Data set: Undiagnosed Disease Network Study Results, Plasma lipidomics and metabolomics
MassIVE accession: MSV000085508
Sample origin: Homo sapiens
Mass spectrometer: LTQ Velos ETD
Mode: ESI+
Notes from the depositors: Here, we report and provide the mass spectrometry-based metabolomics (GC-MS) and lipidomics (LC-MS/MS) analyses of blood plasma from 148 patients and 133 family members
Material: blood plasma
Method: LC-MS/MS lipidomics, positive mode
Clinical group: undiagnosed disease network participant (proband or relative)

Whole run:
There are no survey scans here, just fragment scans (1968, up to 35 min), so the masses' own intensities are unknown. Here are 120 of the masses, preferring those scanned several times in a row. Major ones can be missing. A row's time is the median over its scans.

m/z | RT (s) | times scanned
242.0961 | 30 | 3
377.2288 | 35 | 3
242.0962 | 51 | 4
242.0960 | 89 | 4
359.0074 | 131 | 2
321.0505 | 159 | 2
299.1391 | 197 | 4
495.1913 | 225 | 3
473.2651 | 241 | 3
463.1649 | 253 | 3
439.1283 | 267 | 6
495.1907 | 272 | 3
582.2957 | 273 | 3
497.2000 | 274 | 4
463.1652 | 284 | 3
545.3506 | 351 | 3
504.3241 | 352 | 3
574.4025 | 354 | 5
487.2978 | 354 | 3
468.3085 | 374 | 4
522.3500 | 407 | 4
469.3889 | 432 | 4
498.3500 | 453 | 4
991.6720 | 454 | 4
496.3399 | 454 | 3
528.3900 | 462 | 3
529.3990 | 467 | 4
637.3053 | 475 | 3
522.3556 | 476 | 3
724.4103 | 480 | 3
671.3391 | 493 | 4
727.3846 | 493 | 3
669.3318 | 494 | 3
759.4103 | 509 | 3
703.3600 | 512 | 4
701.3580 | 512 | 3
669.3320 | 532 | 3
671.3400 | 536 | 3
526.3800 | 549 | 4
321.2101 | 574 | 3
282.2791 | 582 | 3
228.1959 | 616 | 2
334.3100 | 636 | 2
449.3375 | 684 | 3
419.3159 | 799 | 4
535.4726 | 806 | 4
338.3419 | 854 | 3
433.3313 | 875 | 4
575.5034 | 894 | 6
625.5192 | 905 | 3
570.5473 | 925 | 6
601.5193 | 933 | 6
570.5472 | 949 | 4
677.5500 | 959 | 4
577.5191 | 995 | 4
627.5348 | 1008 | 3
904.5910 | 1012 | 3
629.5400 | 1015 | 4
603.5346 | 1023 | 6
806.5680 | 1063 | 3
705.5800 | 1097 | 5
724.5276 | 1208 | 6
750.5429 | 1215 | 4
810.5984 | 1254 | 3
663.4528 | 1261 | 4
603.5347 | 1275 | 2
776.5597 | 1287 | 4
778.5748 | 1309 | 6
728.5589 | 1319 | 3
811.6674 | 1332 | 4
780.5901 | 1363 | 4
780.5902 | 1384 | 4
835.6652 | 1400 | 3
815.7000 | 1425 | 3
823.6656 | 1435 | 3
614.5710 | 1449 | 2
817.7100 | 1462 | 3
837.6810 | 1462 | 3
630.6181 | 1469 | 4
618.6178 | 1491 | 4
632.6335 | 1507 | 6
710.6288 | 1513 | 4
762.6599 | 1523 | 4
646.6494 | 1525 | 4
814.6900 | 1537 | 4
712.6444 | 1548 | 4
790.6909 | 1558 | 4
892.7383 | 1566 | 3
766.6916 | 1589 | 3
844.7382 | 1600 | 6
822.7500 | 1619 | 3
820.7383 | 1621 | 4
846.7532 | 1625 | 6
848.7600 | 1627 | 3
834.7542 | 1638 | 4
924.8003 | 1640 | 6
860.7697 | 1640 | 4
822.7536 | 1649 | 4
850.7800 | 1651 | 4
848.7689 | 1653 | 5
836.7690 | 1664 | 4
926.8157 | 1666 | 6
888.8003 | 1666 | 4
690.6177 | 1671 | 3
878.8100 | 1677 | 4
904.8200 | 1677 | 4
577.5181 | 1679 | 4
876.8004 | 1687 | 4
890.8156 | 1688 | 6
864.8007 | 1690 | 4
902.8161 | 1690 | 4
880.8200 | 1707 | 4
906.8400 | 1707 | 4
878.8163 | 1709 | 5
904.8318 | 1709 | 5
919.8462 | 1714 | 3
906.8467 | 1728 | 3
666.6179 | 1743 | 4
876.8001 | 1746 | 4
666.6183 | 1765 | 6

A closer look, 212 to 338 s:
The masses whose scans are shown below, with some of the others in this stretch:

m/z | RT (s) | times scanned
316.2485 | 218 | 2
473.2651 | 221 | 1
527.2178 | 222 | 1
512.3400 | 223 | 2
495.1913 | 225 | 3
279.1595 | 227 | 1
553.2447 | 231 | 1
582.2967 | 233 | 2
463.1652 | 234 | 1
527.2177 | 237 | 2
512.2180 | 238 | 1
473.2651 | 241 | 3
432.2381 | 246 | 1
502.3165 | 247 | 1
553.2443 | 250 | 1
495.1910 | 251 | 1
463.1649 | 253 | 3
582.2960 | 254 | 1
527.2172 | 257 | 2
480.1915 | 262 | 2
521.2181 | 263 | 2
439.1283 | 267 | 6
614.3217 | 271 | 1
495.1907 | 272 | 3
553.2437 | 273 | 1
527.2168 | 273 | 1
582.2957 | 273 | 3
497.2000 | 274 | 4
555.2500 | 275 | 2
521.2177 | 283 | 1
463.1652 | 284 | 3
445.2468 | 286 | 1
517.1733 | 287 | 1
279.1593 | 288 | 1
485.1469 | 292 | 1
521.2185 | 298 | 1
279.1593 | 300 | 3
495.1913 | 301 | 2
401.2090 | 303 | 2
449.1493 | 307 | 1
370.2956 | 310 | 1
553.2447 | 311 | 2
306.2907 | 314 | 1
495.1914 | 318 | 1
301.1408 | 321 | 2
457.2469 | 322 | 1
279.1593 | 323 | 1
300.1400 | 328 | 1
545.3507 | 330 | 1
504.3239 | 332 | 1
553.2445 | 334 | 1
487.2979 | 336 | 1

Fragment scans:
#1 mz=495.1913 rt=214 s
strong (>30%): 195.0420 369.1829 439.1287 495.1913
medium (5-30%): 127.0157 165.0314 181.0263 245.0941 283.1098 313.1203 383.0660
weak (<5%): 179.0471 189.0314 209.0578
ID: Mass differences fit C4H8 to 439.1287. Candidate ion formulas, none certain: C21H37O9P2+ 0.59. If right, neutral C21H36O9P2, [M+H]+. Assuming C21H37O9P2+: peaks explained: 439.1287 C17H29O9P2+, 383.0660 C13H21O9P2+, 369.1829 C19H30O5P+, 313.1203 C15H22O5P+, 283.1098 C14H20O4P+, 245.0941 C11H18O4P+, 195.0420 C6H12O5P+, 181.0263 C5H10O5P+, 179.0471 C6H12O4P+, 165.0314 C5H10O4P+, 127.0157 C2H8O4P+. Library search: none.

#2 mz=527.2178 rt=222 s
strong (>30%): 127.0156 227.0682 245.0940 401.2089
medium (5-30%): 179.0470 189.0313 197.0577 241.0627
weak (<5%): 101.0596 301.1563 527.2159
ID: Ion C22H41O10P2+, likely [M+H]+ of C22H40O10P2; structure open.
Peak formulas, by exact mass:
  101.0596 = C5H9O2+
  127.0156 = C2H8O4P+
  179.0470 = C6H12O4P+
  189.0313 = C7H10O4P+
  197.0577 = C6H14O5P+
  227.0682 = C7H16O6P+
  241.0627 = C11H14O4P+
  245.0940 = C11H18O4P+
  401.2089 = C20H34O6P+ (loss of C2H7O4P)
  527.2159 = C22H41O10P2+ precursor
Structure candidates for C22H40O10P2 [M+H]+, most likely first:
  COP(=O)(OC)OCC(CO)(CO)COP(=O)(OC)Oc1ccc(C(C)(C)C)cc1C(C)(C)C (in silico): 0.14
  not listed: 0.86

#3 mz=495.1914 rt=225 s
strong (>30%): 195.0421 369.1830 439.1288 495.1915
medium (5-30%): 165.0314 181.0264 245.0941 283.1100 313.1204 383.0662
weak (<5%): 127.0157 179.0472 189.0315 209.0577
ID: Mass differences fit C4H8 to 439.1288. Candidate ion formulas, none certain: C21H37O9P2+ 0.53. If right, neutral C21H36O9P2, [M+H]+. Assuming C21H37O9P2+: assigned ions: 439.1288 C17H29O9P2+, 383.0662 C13H21O9P2+, 369.1830 C19H30O5P+, 313.1204 C15H22O5P+, 283.1100 C14H20O4P+, 245.0941 C11H18O4P+, 195.0421 C6H12O5P+, 181.0264 C5H10O5P+, 179.0472 C6H12O4P+, 165.0314 C5H10O4P+, 127.0157 C2H8O4P+. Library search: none.

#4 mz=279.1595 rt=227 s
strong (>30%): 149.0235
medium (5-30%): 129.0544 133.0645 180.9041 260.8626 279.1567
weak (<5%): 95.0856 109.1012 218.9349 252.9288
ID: Ion C16H23O4+, likely [M+H]+ of C16H22O4; structure open. Likely class: Benzene and substituted derivatives.
Peak formulas, by exact mass:
  109.1012 = C8H13+ (loss of C8H10O4)
  129.0544 = C6H9O3+ (loss of C10H14O)
  133.0645 = C9H9O+ (loss of C7H14O3)
  149.0235 = C8H5O3+ (loss of C8H18O)
  279.1567 = C16H23O4+ precursor

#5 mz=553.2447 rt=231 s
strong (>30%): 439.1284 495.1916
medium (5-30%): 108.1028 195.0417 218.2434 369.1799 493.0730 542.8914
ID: [M+H]+ of C30H31F3N4O3; best candidate, uncertain: DDR1-IN-1, CCN1CCN(Cc2ccc(C(=O)Nc3ccc(C)c(Oc4ccc5c(c4)CC(=O)N5)c3)cc2C(F)(F)F)CC1. This scan alone may not settle the call.
Peak formulas, by exact mass:
  195.0417 = C11H6F3+
  369.1799 = C19H24F3N2O2+ (loss of C11H8N2O)
  439.1284 = C24H18F3N2O3+ (loss of C6H14N2)
  495.1916 = C28H26F3N2O3+ (loss of C2H6N2)
Structure candidates for C30H31F3N4O3 [M+H]+, most likely first:
  DDR1-IN-1, CCN1CCN(Cc2ccc(C(=O)Nc3ccc(C)c(Oc4ccc5c(c4)CC(=O)N5)c3)cc2C(F)(F)F)CC1: 0.63
  not listed: 0.37

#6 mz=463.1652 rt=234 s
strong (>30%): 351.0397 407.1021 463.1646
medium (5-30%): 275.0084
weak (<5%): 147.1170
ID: Mass differences fit C4H8 to 407.1021. Candidate ion formulas, none certain: C21H27N4O6S+ 0.10. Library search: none.

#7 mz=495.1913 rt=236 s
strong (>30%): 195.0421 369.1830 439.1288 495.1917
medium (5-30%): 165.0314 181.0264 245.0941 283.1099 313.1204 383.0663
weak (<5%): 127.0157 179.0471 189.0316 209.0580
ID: Mass differences fit C4H8 to 439.1288. Candidate ion formulas, none certain: C21H37O9P2+ 0.51. If right, neutral C21H36O9P2, [M+H]+. Assuming C21H37O9P2+: fragment formulas: 439.1288 C17H29O9P2+, 383.0663 C13H21O9P2+, 369.1830 C19H30O5P+, 313.1204 C15H22O5P+, 283.1099 C14H20O4P+, 245.0941 C11H18O4P+, 195.0421 C6H12O5P+, 181.0264 C5H10O5P+, 179.0471 C6H12O4P+, 165.0314 C5H10O4P+. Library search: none.

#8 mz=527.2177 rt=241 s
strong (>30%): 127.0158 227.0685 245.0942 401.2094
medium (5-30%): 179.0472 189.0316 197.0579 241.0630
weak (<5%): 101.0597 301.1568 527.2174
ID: Ion C22H41O10P2+, likely [M+H]+ of C22H40O10P2; structure open.
Peak formulas, by exact mass:
  127.0158 = C2H8O4P+
  179.0472 = C6H12O4P+
  189.0316 = C7H10O4P+
  197.0579 = C6H14O5P+
  227.0685 = C7H16O6P+
  241.0630 = C11H14O4P+
  245.0942 = C11H18O4P+
  401.2094 = C20H34O6P+ (loss of C2H7O4P)
  527.2174 = C22H41O10P2+ precursor
Structure candidates for C22H40O10P2 [M+H]+, most likely first:
  COP(=O)(OC)OCC(CO)(CO)COP(=O)(OC)Oc1ccc(C(C)(C)C)cc1C(C)(C)C (in silico): 0.14
  not listed: 0.86

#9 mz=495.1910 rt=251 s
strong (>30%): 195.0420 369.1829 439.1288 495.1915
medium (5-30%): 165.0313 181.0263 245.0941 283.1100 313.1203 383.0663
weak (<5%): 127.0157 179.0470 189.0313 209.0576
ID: Mass differences fit C4H8 to 439.1288. Candidate ion formulas, none certain: C21H37O9P2+ 0.69. If right, neutral C21H36O9P2, [M+H]+. Assuming C21H37O9P2+: assigned ions: 439.1288 C17H29O9P2+, 383.0663 C13H21O9P2+, 369.1829 C19H30O5P+, 313.1203 C15H22O5P+, 283.1100 C14H20O4P+, 245.0941 C11H18O4P+, 195.0420 C6H12O5P+, 181.0263 C5H10O5P+, 179.0470 C6H12O4P+, 165.0313 C5H10O4P+, 127.0157 C2H8O4P+. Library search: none.

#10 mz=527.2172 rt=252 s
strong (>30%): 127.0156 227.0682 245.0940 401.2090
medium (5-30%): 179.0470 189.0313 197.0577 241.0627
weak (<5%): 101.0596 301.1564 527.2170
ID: Ion C22H41O10P2+, likely [M+H]+ of C22H40O10P2; structure open.
Peak formulas, by exact mass:
  101.0596 = C5H9O2+
  127.0156 = C2H8O4P+
  179.0470 = C6H12O4P+
  189.0313 = C7H10O4P+
  197.0577 = C6H14O5P+
  227.0682 = C7H16O6P+
  241.0627 = C11H14O4P+
  245.0940 = C11H18O4P+
  401.2090 = C20H34O6P+ (loss of C2H7O4P)
  527.2170 = C22H41O10P2+ precursor
Structure candidates for C22H40O10P2 [M+H]+, most likely first:
  COP(=O)(OC)OCC(CO)(CO)COP(=O)(OC)Oc1ccc(C(C)(C)C)cc1C(C)(C)C (in silico): 0.14
  not listed: 0.86

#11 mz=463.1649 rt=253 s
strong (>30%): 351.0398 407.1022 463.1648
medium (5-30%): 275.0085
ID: Mass differences fit C4H8 to 407.1022. Candidate ion formulas, none certain: C21H27N4O6S+ 0.15. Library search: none.

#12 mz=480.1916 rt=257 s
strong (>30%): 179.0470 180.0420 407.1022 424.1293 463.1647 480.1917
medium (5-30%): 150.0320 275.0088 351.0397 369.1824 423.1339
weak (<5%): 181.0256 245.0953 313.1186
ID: Mass differences fit NH3 to 463.1647, C4H8 to 424.1293. Candidate ion formulas, none certain: C24H31N3NaO4S+ 0.17. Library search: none.

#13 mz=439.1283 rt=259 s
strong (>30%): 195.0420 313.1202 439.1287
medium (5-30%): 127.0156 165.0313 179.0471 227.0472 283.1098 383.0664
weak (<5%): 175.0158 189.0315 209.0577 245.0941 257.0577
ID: Candidate ion formulas, none certain: C23H25ClNaO5+ 0.14; C24H24O6P+ 0.10. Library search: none.

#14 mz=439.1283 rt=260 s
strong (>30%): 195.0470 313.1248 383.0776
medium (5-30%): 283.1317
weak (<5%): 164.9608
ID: Candidate ion formulas, none certain: C18H23N4O7S+ 0.22. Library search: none.

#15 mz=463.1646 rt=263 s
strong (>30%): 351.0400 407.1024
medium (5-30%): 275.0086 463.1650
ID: Mass differences fit C4H8 to 407.1024. Candidate ion formulas, none certain: C21H27N4O6S+ 0.27. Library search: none.

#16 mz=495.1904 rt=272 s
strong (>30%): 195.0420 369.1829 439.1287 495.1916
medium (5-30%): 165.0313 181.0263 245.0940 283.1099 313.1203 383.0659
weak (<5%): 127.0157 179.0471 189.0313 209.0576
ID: Mass differences fit C4H8 to 439.1287. Candidate ion formulas, none certain: C21H37O9P2+ 0.79. If right, neutral C21H36O9P2, [M+H]+. Assuming C21H37O9P2+: fragments: 439.1287 C17H29O9P2+, 383.0659 C13H21O9P2+, 369.1829 C19H30O5P+, 313.1203 C15H22O5P+, 283.1099 C14H20O4P+, 245.0940 C11H18O4P+, 195.0420 C6H12O5P+, 181.0263 C5H10O5P+, 179.0471 C6H12O4P+, 165.0313 C5H10O4P+, 127.0157 C2H8O4P+. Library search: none.

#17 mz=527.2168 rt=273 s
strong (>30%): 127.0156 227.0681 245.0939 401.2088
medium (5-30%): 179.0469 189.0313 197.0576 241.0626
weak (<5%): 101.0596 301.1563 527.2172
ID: Ion C22H41O10P2+, likely [M+H]+ of C22H40O10P2; structure open.
Peak formulas, by exact mass:
  101.0596 = C5H9O2+
  127.0156 = C2H8O4P+
  179.0469 = C6H12O4P+
  189.0313 = C7H10O4P+
  197.0576 = C6H14O5P+
  227.0681 = C7H16O6P+
  241.0626 = C11H14O4P+
  245.0939 = C11H18O4P+
  401.2088 = C20H34O6P+ (loss of C2H7O4P)
  527.2172 = C22H41O10P2+ precursor
Structure candidates for C22H40O10P2 [M+H]+, most likely first:
  COP(=O)(OC)OCC(CO)(CO)COP(=O)(OC)Oc1ccc(C(C)(C)C)cc1C(C)(C)C (in silico): 0.14
  not listed: 0.86

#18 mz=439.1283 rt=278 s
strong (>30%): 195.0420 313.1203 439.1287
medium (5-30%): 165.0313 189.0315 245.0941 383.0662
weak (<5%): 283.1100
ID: Candidate ion formulas, none certain: C23H25ClNaO5+ 0.13; C24H24O6P+ 0.10. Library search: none.

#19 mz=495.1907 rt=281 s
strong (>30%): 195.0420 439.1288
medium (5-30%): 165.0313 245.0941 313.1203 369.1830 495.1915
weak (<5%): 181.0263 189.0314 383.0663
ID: Mass differences fit C4H8 to 439.1288. Candidate ion formulas, none certain: C21H37O9P2+ 0.82. If right, neutral C21H36O9P2, [M+H]+. Assuming C21H37O9P2+: fragment formulas: 439.1288 C17H29O9P2+, 383.0663 C13H21O9P2+, 369.1830 C19H30O5P+, 313.1203 C15H22O5P+, 245.0941 C11H18O4P+, 195.0420 C6H12O5P+, 189.0314 C7H10O4P+, 165.0313 C5H10O4P+. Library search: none.

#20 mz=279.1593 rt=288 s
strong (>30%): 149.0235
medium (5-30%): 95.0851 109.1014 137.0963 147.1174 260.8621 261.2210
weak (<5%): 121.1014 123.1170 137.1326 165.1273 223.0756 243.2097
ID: Ion C16H23O4+, likely [M+H]+ of C16H22O4; structure open. Likely class: Benzene and substituted derivatives.
Peak formulas, by exact mass:
  95.0851 = C7H11+ (loss of C9H12O4)
  109.1014 = C8H13+ (loss of C8H10O4)
  137.0963 = C9H13O+ (loss of C7H10O3)
  147.1174 = C11H15+ (loss of C5H8O4)
  149.0235 = C8H5O3+ (loss of C8H18O)

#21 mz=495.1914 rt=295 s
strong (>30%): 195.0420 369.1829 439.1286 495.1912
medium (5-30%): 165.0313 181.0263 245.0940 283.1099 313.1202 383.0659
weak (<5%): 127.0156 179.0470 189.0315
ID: Mass differences fit C4H8 to 439.1286. Candidate ion formulas, none certain: C21H37O9P2+ 0.53. If right, neutral C21H36O9P2, [M+H]+. Assuming C21H37O9P2+: fragments: 439.1286 C17H29O9P2+, 383.0659 C13H21O9P2+, 369.1829 C19H30O5P+, 313.1202 C15H22O5P+, 283.1099 C14H20O4P+, 245.0940 C11H18O4P+, 195.0420 C6H12O5P+, 181.0263 C5H10O5P+, 165.0313 C5H10O4P+. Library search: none.

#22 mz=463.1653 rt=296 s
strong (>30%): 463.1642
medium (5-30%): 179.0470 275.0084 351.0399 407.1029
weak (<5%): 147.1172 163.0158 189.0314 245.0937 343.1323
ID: Mass differences fit C4H8 to 407.1029. Low-mass fragments fit 147.1172 C11H15+. Candidate ion formulas, none certain: C20H33O8P2+ 0.13. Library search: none.

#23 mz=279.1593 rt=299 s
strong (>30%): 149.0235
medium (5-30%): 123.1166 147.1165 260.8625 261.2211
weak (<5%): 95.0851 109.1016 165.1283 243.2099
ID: Ion C16H23O4+, likely [M+H]+ of C16H22O4; structure open. Likely class: Benzene and substituted derivatives.
Peak formulas, by exact mass:
  95.0851 = C7H11+ (loss of C9H12O4)
  123.1166 = C9H15+ (loss of C7H8O4)
  147.1165 = C11H15+ (loss of C5H8O4)
  149.0235 = C8H5O3+ (loss of C8H18O)

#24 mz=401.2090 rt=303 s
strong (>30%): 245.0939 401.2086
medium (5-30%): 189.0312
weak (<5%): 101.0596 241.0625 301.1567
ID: Candidate ion formulas, none certain: C25H30NaO3+ 0.10. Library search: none.

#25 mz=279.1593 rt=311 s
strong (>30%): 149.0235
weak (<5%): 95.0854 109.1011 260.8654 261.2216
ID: Tentative: Dibutyl phthalate (C16H22O4, [M+H]+), CCCCOC(=O)c1ccccc1C(=O)OCCCC, or a close isomer. Belongs to Benzene and substituted derivatives.
Peak formulas, by exact mass:
  95.0854 = C7H11+ (loss of C9H12O4)
  109.1011 = C8H13+ (loss of C8H10O4)
  149.0235 = C8H5O3+ (loss of C8H18O)

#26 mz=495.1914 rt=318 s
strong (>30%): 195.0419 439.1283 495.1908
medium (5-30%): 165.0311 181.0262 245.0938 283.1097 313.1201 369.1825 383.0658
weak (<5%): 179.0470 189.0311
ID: Mass differences fit C4H8 to 439.1283. Candidate ion formulas, none certain: C21H37O9P2+ 0.51. If right, neutral C21H36O9P2, [M+H]+. Assuming C21H37O9P2+: peaks explained: 439.1283 C17H29O9P2+, 383.0658 C13H21O9P2+, 369.1825 C19H30O5P+, 313.1201 C15H22O5P+, 283.1097 C14H20O4P+, 245.0938 C11H18O4P+, 195.0419 C6H12O5P+, 181.0262 C5H10O5P+, 165.0311 C5H10O4P+. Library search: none.

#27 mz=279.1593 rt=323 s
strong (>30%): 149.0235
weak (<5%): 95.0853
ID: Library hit: Dibutyl phthalate; C16H22O4; [M+H]+; CCCCOC(=O)c1ccccc1C(=O)OCCCC. No standard was run, so an isomer is possible. Class: Benzenoids / Benzene and substituted derivatives.
Peak formulas, by exact mass:
  95.0853 = C7H11+ (loss of C9H12O4)
  149.0235 = C8H5O3+ (loss of C8H18O)

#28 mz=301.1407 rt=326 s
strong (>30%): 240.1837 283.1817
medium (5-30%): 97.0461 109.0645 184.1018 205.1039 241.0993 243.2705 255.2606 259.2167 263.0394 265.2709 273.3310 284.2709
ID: The ion is C16H22NaO4+. Another ion of the same compound would help confirm this. Much of the strong signal is not assigned to this ion.

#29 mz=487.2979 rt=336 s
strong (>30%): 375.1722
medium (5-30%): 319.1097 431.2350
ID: [M+H]+ of C29H43O4P; best candidate, uncertain: CC(C)(C)c1cc2c(c(C(C)(C)C)c1)OP(=O)(O)Oc1c(cc(C(C)(C)C)cc1C(C)(C)C)C2. Likely class: Organic phosphoric acids and derivatives.
Peak formulas, by exact mass:
  319.1097 = C17H20O4P+ (loss of C12H24)
  375.1722 = C21H28O4P+ (loss of C8H16)
  431.2350 = C25H36O4P+ (loss of C4H8)
Structure candidates for C29H43O4P [M+H]+, most likely first:
  CC(C)(C)c1cc2c(c(C(C)(C)C)c1)OP(=O)(O)Oc1c(cc(C(C)(C)C)cc1C(C)(C)C)C2: 0.52
  not listed: 0.48

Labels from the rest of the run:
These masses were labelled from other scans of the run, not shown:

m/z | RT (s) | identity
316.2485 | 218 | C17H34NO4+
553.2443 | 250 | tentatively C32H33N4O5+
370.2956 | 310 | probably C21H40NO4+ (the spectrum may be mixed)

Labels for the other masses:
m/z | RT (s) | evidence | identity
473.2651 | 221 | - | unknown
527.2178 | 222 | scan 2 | probably C22H40O10P2 [M+H]+
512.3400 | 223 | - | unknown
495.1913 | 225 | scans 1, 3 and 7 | unknown
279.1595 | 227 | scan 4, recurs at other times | probably C16H22O4 [M+H]+ (perhaps background, or a peak's tail)
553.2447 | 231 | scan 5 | tentatively DDR1-IN-1, C30H31F3N4O3 [M+H]+
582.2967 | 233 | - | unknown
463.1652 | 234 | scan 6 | unknown
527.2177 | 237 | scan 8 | probably C22H40O10P2 [M+H]+
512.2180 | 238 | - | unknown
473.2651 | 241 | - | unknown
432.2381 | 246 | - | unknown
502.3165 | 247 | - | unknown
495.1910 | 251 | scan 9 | unknown
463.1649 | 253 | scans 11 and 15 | unknown
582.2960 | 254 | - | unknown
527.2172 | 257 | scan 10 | probably C22H40O10P2 [M+H]+
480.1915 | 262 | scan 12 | unknown
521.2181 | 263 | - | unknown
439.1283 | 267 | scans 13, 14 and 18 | unknown
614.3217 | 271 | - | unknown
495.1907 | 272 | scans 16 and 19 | unknown
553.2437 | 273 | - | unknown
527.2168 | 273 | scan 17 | probably C22H40O10P2 [M+H]+
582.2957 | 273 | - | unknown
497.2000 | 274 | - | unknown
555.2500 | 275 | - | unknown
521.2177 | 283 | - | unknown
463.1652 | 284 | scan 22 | unknown
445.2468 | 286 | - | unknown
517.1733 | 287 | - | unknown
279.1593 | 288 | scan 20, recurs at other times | probably C16H22O4 [M+H]+ (perhaps background, or a peak's tail)
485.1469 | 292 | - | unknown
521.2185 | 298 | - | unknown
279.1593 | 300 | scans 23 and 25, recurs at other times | tentatively Dibutyl phthalate or an isomer, C16H22O4 [M+H]+, usually a lab contaminant (perhaps background, or a peak's tail)
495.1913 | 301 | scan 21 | unknown
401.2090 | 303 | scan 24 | unknown
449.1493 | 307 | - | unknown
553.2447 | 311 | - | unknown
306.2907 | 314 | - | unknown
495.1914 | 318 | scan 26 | unknown
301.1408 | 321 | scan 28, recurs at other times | probably C16H22NaO4+ (the spectrum may be mixed) (perhaps background, or a peak's tail)
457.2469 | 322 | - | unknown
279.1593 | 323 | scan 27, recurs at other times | putatively Dibutyl phthalate or an isomer, C16H22O4 [M+H]+, usually a lab contaminant (perhaps background, or a peak's tail)
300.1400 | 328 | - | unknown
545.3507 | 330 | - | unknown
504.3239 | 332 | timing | probably [M+NH4]+ of the molecule that gives 487.2979 (C29H43O4P), usually a lab contaminant
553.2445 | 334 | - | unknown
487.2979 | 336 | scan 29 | tentatively CC(C)(C)c1cc2c(c(C(C)(C)C)c1)OP(=O)(O)Oc1c(cc(C(C)(C)C)cc1C(C)(C)C)C2, C29H43O4P [M+H]+, usually a lab contaminant

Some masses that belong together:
- At 336 s, 2 masses probably come from one molecule, tentatively CC(C)(C)c1cc2c(c(C(C)(C)C)c1)OP(=O)(O)Oc1c(cc(C(C)(C)C)cc1C(C)(C)C)C2 (C29H43O4P), usually a lab contaminant: 487.2979 [M+H]+ and 504.3239 [M+NH4]+.